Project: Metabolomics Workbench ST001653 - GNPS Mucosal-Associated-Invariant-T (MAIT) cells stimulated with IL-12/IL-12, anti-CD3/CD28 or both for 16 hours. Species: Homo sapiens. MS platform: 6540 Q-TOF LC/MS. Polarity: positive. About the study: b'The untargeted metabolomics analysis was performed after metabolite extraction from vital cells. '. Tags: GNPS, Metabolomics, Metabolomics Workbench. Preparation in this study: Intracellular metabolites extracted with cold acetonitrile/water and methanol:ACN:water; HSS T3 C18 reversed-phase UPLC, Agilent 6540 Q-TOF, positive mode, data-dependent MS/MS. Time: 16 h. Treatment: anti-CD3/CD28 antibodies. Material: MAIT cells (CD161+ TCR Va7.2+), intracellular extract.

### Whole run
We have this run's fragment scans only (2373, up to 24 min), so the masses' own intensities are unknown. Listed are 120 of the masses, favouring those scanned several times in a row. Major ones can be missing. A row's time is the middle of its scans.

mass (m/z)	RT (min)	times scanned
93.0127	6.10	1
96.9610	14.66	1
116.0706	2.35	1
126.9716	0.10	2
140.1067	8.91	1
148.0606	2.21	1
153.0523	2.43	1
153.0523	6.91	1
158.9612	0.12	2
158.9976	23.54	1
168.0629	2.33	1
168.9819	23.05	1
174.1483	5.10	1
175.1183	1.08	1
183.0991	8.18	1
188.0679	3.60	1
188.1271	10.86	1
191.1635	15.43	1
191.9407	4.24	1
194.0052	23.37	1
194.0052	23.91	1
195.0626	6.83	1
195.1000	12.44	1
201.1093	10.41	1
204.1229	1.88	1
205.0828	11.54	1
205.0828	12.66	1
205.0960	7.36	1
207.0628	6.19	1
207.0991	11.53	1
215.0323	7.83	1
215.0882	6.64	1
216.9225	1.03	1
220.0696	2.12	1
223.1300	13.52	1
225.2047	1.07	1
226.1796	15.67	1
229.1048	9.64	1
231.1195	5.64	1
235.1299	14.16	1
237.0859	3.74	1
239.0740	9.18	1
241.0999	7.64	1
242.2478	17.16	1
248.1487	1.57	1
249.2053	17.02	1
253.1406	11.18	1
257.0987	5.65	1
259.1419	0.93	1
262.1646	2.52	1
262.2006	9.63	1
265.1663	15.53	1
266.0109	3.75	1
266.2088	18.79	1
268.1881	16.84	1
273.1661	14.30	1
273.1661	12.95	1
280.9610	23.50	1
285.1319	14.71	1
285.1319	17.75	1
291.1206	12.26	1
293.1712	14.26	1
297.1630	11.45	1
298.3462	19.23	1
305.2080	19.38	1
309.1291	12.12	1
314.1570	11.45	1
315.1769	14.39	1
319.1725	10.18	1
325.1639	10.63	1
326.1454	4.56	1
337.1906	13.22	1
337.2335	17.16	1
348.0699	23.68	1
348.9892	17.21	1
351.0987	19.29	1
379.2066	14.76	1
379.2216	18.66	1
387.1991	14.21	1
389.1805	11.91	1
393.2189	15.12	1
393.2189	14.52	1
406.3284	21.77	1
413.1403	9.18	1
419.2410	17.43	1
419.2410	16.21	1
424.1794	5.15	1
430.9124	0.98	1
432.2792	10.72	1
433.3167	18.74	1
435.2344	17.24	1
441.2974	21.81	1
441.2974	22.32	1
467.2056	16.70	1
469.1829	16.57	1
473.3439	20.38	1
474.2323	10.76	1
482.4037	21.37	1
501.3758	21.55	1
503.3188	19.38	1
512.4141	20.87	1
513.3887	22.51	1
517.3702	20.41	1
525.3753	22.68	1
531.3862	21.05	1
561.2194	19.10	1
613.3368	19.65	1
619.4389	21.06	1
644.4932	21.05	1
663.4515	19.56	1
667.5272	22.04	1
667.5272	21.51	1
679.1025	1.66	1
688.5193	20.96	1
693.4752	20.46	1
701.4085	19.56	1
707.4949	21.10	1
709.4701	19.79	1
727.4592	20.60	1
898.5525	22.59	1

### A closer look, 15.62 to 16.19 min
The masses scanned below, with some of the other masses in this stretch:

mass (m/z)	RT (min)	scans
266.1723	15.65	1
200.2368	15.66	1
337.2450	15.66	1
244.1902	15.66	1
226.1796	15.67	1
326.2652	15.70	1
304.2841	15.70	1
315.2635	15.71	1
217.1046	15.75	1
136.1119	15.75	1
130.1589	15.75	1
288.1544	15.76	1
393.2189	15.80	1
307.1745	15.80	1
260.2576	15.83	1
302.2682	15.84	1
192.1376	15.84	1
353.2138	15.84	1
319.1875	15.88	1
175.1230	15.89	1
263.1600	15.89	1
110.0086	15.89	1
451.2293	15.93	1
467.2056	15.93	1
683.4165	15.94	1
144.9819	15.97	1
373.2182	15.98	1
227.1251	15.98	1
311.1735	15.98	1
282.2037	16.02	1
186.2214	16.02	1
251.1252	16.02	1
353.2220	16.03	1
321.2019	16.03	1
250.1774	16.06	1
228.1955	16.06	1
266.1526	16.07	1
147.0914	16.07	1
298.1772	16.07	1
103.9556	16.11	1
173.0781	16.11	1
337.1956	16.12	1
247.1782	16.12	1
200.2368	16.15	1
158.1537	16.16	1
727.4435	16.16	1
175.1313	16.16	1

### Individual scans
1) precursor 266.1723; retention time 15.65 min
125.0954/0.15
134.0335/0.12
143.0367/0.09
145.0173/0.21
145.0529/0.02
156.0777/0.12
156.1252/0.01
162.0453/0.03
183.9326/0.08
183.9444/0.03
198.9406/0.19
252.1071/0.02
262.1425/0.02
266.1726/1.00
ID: Composition C13H25NNaO3+; not identified further. Another ion of the same compound would help confirm this.

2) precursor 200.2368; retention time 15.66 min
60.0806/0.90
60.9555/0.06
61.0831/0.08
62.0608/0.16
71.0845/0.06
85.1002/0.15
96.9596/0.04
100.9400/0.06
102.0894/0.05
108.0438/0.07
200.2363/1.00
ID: Likely formula C13H30N ([M]+, ion C13H30N+). (p = 0.96).
Peak assignments:
  200.2363 precursor
  85.1002 C6H13+
  71.0845 C5H11+
  60.0806 C3H10N+
Possible structures for C13H30N [M]+ (probability):
  decyltrimethylammonium ion, CCCCCCCCCC[N+](C)(C)C 46%
  not listed 54%

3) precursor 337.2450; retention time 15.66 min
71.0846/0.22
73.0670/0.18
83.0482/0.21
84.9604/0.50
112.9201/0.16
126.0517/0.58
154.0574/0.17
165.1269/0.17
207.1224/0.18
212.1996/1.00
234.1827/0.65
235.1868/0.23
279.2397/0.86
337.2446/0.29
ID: Tentative composition C17H34N2NaO3+. Another ion of the same compound would help confirm this. (p = 0.70).
Peak assignments:
  337.2446 precursor
  279.2397 C15H32N2NaO+ (C2H2O2 lost)
  234.1827 C13H25NNaO+
  212.1996 C13H26NO+
  165.1269 C11H17O+
  126.0517 C4H9NNaO2+
  83.0482 C5H7O+
  71.0846 C5H11+

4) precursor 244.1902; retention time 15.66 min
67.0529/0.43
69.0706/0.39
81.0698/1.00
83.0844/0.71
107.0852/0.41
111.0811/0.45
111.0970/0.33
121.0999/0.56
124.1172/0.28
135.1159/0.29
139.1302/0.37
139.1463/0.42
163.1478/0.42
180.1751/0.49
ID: Composition C13H26NO3+; not identified further.

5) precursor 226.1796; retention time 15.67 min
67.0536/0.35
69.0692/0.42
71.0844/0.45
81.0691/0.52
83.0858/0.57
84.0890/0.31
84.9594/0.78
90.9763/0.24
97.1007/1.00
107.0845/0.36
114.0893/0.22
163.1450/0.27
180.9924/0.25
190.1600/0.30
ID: Tentative composition C13H24NO2+.

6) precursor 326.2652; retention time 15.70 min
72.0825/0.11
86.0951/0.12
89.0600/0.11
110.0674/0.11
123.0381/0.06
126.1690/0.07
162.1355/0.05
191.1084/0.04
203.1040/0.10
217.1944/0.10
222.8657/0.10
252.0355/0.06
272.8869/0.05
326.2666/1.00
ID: Tentative composition C17H37NNaO3+. Another ion of the same compound would help confirm this.

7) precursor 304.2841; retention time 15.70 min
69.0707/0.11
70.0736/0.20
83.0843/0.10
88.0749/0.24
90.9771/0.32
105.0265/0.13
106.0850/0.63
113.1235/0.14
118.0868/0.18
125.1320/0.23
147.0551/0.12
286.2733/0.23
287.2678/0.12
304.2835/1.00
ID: Tentative composition C17H38NO3+.

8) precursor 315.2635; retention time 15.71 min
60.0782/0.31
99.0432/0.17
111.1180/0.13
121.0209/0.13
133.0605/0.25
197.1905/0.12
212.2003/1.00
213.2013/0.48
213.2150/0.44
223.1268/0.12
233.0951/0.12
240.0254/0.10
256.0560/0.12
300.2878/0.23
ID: Tentative composition C17H35N2O3+. Much of the strong signal is not assigned to this ion.

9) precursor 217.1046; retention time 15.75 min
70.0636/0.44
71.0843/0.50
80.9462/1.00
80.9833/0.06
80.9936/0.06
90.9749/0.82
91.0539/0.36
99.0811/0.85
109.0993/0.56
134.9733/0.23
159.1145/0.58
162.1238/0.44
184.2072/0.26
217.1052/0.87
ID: Low-mass fragments fit 91.0539 C7H7+. Commonly read as 91.0539 (benzyl or tropylium), though other structures fit.

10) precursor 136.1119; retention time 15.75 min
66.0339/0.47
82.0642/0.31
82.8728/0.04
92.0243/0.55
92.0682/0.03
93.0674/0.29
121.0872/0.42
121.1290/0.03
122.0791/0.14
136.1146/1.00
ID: Low-mass fragments fit 82.0642 C5H8N+, 66.0339 C4H4N+.

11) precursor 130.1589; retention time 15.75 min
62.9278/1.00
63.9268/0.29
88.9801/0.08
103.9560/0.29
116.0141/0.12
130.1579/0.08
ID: Composition C8H20N+; not identified further. This scan alone may not settle the call. Much of the strong signal is not assigned to this ion.

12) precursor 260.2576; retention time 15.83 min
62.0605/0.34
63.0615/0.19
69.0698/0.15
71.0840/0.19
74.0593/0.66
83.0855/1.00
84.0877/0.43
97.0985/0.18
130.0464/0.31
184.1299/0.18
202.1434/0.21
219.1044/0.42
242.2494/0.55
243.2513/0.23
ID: Likely formula C15H33NO2 ([M+H]+, ion C15H34NO2+).

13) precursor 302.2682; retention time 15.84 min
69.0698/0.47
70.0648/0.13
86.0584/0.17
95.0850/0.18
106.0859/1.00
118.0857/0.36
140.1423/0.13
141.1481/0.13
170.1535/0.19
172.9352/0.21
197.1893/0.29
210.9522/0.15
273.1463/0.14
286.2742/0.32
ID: Composition C17H36NO3+; not identified further. (p = 0.97).
Peak assignments:
  197.1893 C13H25O+
  170.1535 C10H20NO+
  140.1423 C9H18N+
  118.0857 C5H12NO2+
  106.0859 C4H12NO2+
  95.0850 C7H11+
  70.0648 C4H8N+
  69.0698 C5H9+

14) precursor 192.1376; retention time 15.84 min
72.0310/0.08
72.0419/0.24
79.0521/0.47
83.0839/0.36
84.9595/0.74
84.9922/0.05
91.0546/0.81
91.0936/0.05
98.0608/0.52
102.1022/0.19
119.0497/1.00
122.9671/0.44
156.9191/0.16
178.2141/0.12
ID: Tentatively DEET, CCN(CC)C(=O)c1cccc(C)c1 or a related isomer (C12H17NO, [M+H]+). Much of the strong signal is not assigned to this ion.

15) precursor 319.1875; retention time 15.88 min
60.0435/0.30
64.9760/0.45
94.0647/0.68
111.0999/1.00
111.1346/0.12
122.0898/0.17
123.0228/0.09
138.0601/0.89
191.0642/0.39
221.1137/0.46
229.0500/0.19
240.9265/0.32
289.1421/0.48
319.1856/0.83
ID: Low-mass fragments fit 94.0647 C6H8N+, 60.0435 C2H6NO+.

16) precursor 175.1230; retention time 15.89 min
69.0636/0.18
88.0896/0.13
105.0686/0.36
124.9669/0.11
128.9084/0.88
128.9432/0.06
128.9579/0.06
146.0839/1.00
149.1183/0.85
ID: Tentative composition C11H15N2+. This scan alone may not settle the call. Much of the strong signal is not assigned to this ion.

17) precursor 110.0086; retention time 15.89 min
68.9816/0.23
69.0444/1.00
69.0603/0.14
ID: Tentative composition CH4NO5+. This scan alone may not settle the call. Much of the strong signal is not assigned to this ion.

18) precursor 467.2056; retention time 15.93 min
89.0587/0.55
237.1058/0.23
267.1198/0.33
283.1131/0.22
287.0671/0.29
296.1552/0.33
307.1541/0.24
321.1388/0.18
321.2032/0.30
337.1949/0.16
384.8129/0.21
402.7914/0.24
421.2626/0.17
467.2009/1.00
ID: Low-mass fragments fit 89.0587 C4H9O2+. Commonly read as 89.0587 (polyethylene glycol unit), though other structures fit. Ranked ion formulas (unconfirmed): C19H35N2O9S+, score 0.08.

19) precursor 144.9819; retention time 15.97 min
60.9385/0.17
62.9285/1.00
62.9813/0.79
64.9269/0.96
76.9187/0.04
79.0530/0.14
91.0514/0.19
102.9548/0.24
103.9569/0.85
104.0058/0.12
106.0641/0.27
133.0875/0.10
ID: Reads as inorganic or metal-containing ion. (p = 0.80)

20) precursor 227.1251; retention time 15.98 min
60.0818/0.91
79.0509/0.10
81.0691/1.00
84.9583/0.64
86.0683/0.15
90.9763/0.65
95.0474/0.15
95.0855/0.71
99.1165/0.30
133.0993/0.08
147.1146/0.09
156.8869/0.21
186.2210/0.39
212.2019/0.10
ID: Tentative composition C10H20NaO4+. The call may need more than this one scan. Much of the strong signal is not assigned to this ion.

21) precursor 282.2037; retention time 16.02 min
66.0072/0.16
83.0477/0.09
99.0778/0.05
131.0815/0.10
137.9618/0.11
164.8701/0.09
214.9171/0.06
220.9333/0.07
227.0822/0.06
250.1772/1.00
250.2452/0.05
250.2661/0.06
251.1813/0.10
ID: Precursor loses CH4O to 250.1772.

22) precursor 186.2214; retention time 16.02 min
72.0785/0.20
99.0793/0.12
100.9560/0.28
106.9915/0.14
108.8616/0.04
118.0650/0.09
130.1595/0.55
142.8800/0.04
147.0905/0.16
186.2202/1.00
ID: Composition C12H28N+; not identified further.

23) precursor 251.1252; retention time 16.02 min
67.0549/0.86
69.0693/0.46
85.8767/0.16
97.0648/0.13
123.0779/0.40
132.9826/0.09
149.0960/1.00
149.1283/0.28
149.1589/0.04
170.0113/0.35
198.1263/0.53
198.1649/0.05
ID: Tentative composition C12H20NaO4+. (p = 0.55).
Peak assignments:
  149.0960 C10H13O+
  123.0779 C6H12NaO+
  97.0648 C6H9O+
  69.0693 C5H9+
  67.0549 C5H7+
Possible structures for C12H20O4 [M+Na]+ (probability):
  diethyl 2-cyclopentylpropanedioate, CCOC(=O)C(C(=O)OCC)C1CCCC1 38%
  not listed 62%

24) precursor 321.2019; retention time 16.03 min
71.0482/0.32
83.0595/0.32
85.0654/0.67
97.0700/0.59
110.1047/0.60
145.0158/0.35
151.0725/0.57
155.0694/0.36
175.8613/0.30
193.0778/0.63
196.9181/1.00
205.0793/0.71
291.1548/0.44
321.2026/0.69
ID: Low-mass fragments fit 85.0654 C5H9O+, 83.0595 C4H7N2+.

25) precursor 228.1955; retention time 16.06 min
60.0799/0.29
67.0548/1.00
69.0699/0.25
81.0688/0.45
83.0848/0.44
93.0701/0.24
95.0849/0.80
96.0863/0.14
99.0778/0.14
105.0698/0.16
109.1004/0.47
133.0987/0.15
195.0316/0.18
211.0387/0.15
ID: Likely formula C13H25NO2 ([M+H]+, ion C13H26NO2+). (p = 0.73).
Peak assignments:
  109.1004 C8H13+
  105.0698 C8H9+
  95.0849 C7H11+
  93.0701 C7H9+
  83.0848 C6H11+
  81.0688 C6H9+
  69.0699 C5H9+
  67.0548 C5H7+
  60.0799 C3H10N+

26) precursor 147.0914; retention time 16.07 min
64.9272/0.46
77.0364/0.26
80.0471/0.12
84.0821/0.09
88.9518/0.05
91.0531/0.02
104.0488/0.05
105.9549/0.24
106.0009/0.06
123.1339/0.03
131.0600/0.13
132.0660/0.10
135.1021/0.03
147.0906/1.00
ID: Tentative composition C9H11N2+. This scan alone may not settle the call.

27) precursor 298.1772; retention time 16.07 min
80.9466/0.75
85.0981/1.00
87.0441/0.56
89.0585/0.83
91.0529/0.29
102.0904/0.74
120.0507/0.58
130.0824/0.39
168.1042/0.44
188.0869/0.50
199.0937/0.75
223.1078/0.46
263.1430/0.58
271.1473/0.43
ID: Low-mass fragments fit 87.0441 C4H7O2+.

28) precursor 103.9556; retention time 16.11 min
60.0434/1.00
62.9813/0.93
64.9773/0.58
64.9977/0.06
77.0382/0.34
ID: Reads as inorganic or metal-containing ion. This scan alone may not settle the call. (p = 0.78)

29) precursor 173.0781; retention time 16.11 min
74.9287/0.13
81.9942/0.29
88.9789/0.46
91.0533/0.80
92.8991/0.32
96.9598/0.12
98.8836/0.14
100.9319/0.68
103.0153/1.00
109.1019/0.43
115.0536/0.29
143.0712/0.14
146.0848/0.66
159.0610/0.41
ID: Unknown.

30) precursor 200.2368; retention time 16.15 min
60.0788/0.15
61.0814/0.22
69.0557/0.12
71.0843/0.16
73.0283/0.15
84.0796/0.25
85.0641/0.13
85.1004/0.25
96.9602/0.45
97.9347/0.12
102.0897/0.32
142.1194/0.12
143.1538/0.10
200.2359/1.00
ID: Tentative composition C13H30N+. Much of the strong signal is not assigned to this ion.

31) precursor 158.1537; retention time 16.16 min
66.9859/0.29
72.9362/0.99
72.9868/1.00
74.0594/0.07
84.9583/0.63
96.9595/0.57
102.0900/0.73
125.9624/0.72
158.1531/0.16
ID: Composition C9H20NO+; not identified further. This scan alone may not settle the call. Much of the strong signal is not assigned to this ion.

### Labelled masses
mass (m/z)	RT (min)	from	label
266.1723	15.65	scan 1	probably C13H25NNaO3+
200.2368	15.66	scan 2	probably C13H30N [M]+
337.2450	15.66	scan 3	tentatively C17H34N2NaO3+
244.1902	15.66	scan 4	probably C13H26NO3+
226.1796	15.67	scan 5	tentatively C13H24NO2+
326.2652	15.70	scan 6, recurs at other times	tentatively C17H37NNaO3+ (perhaps background, or a peak's tail)
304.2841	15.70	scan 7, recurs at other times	tentatively C17H38NO3+ (perhaps background, or a peak's tail)
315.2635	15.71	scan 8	tentatively C17H35N2O3+ (the spectrum may be mixed)
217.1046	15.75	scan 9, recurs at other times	unlabelled (perhaps background, or a peak's tail)
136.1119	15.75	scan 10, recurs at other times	unlabelled (perhaps background, or a peak's tail)
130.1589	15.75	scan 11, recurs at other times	probably C8H20N+ (the spectrum may be mixed) (perhaps background, or a peak's tail)
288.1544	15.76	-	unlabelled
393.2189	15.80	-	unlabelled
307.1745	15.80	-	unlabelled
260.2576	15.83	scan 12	probably C15H33NO2 [M+H]+
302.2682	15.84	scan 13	C17H36NO3+
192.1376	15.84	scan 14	tentatively DEET or an isomer, C12H17NO [M+H]+ (the spectrum may be mixed)
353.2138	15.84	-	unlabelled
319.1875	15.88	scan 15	unlabelled
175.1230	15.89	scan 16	tentatively C11H15N2+ (the spectrum may be mixed)
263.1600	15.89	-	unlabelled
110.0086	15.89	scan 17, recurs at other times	tentatively CH4NO5+ (the spectrum may be mixed) (perhaps background, or a peak's tail)
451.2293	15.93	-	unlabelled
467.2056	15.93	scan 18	unlabelled
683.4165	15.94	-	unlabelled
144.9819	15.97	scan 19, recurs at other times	probably an inorganic or metal-containing ion (perhaps background, or a peak's tail)
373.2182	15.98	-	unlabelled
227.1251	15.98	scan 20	tentatively C10H20NaO4+ (the spectrum may be mixed)
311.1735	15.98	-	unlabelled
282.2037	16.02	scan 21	unlabelled
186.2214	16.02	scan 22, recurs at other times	probably C12H28N+ (perhaps background, or a peak's tail)
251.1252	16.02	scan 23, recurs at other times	tentatively C12H20NaO4+ (perhaps background, or a peak's tail)
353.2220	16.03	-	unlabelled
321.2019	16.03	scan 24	unlabelled
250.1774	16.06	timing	probably [M+Na]+ of the molecule that gives 228.1955 (C13H25NO2)
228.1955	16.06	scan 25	probably C13H25NO2 [M+H]+
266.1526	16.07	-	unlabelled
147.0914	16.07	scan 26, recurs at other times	tentatively C9H11N2+ (perhaps background, or a peak's tail)
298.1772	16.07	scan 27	unlabelled
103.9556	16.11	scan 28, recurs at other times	probably an inorganic or metal-containing ion (perhaps background, or a peak's tail)
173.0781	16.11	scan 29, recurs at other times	unlabelled (perhaps background, or a peak's tail)
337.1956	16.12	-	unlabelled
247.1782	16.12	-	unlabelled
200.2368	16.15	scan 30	tentatively C13H30N+ (the spectrum may be mixed)
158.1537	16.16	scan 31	probably C9H20NO+ (the spectrum may be mixed)
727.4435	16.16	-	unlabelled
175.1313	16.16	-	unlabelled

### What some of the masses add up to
- At 16.06 min, 2 masses probably come from one molecule, C13H25NO2: 228.1955 [M+H]+ and 250.1774 [M+Na]+.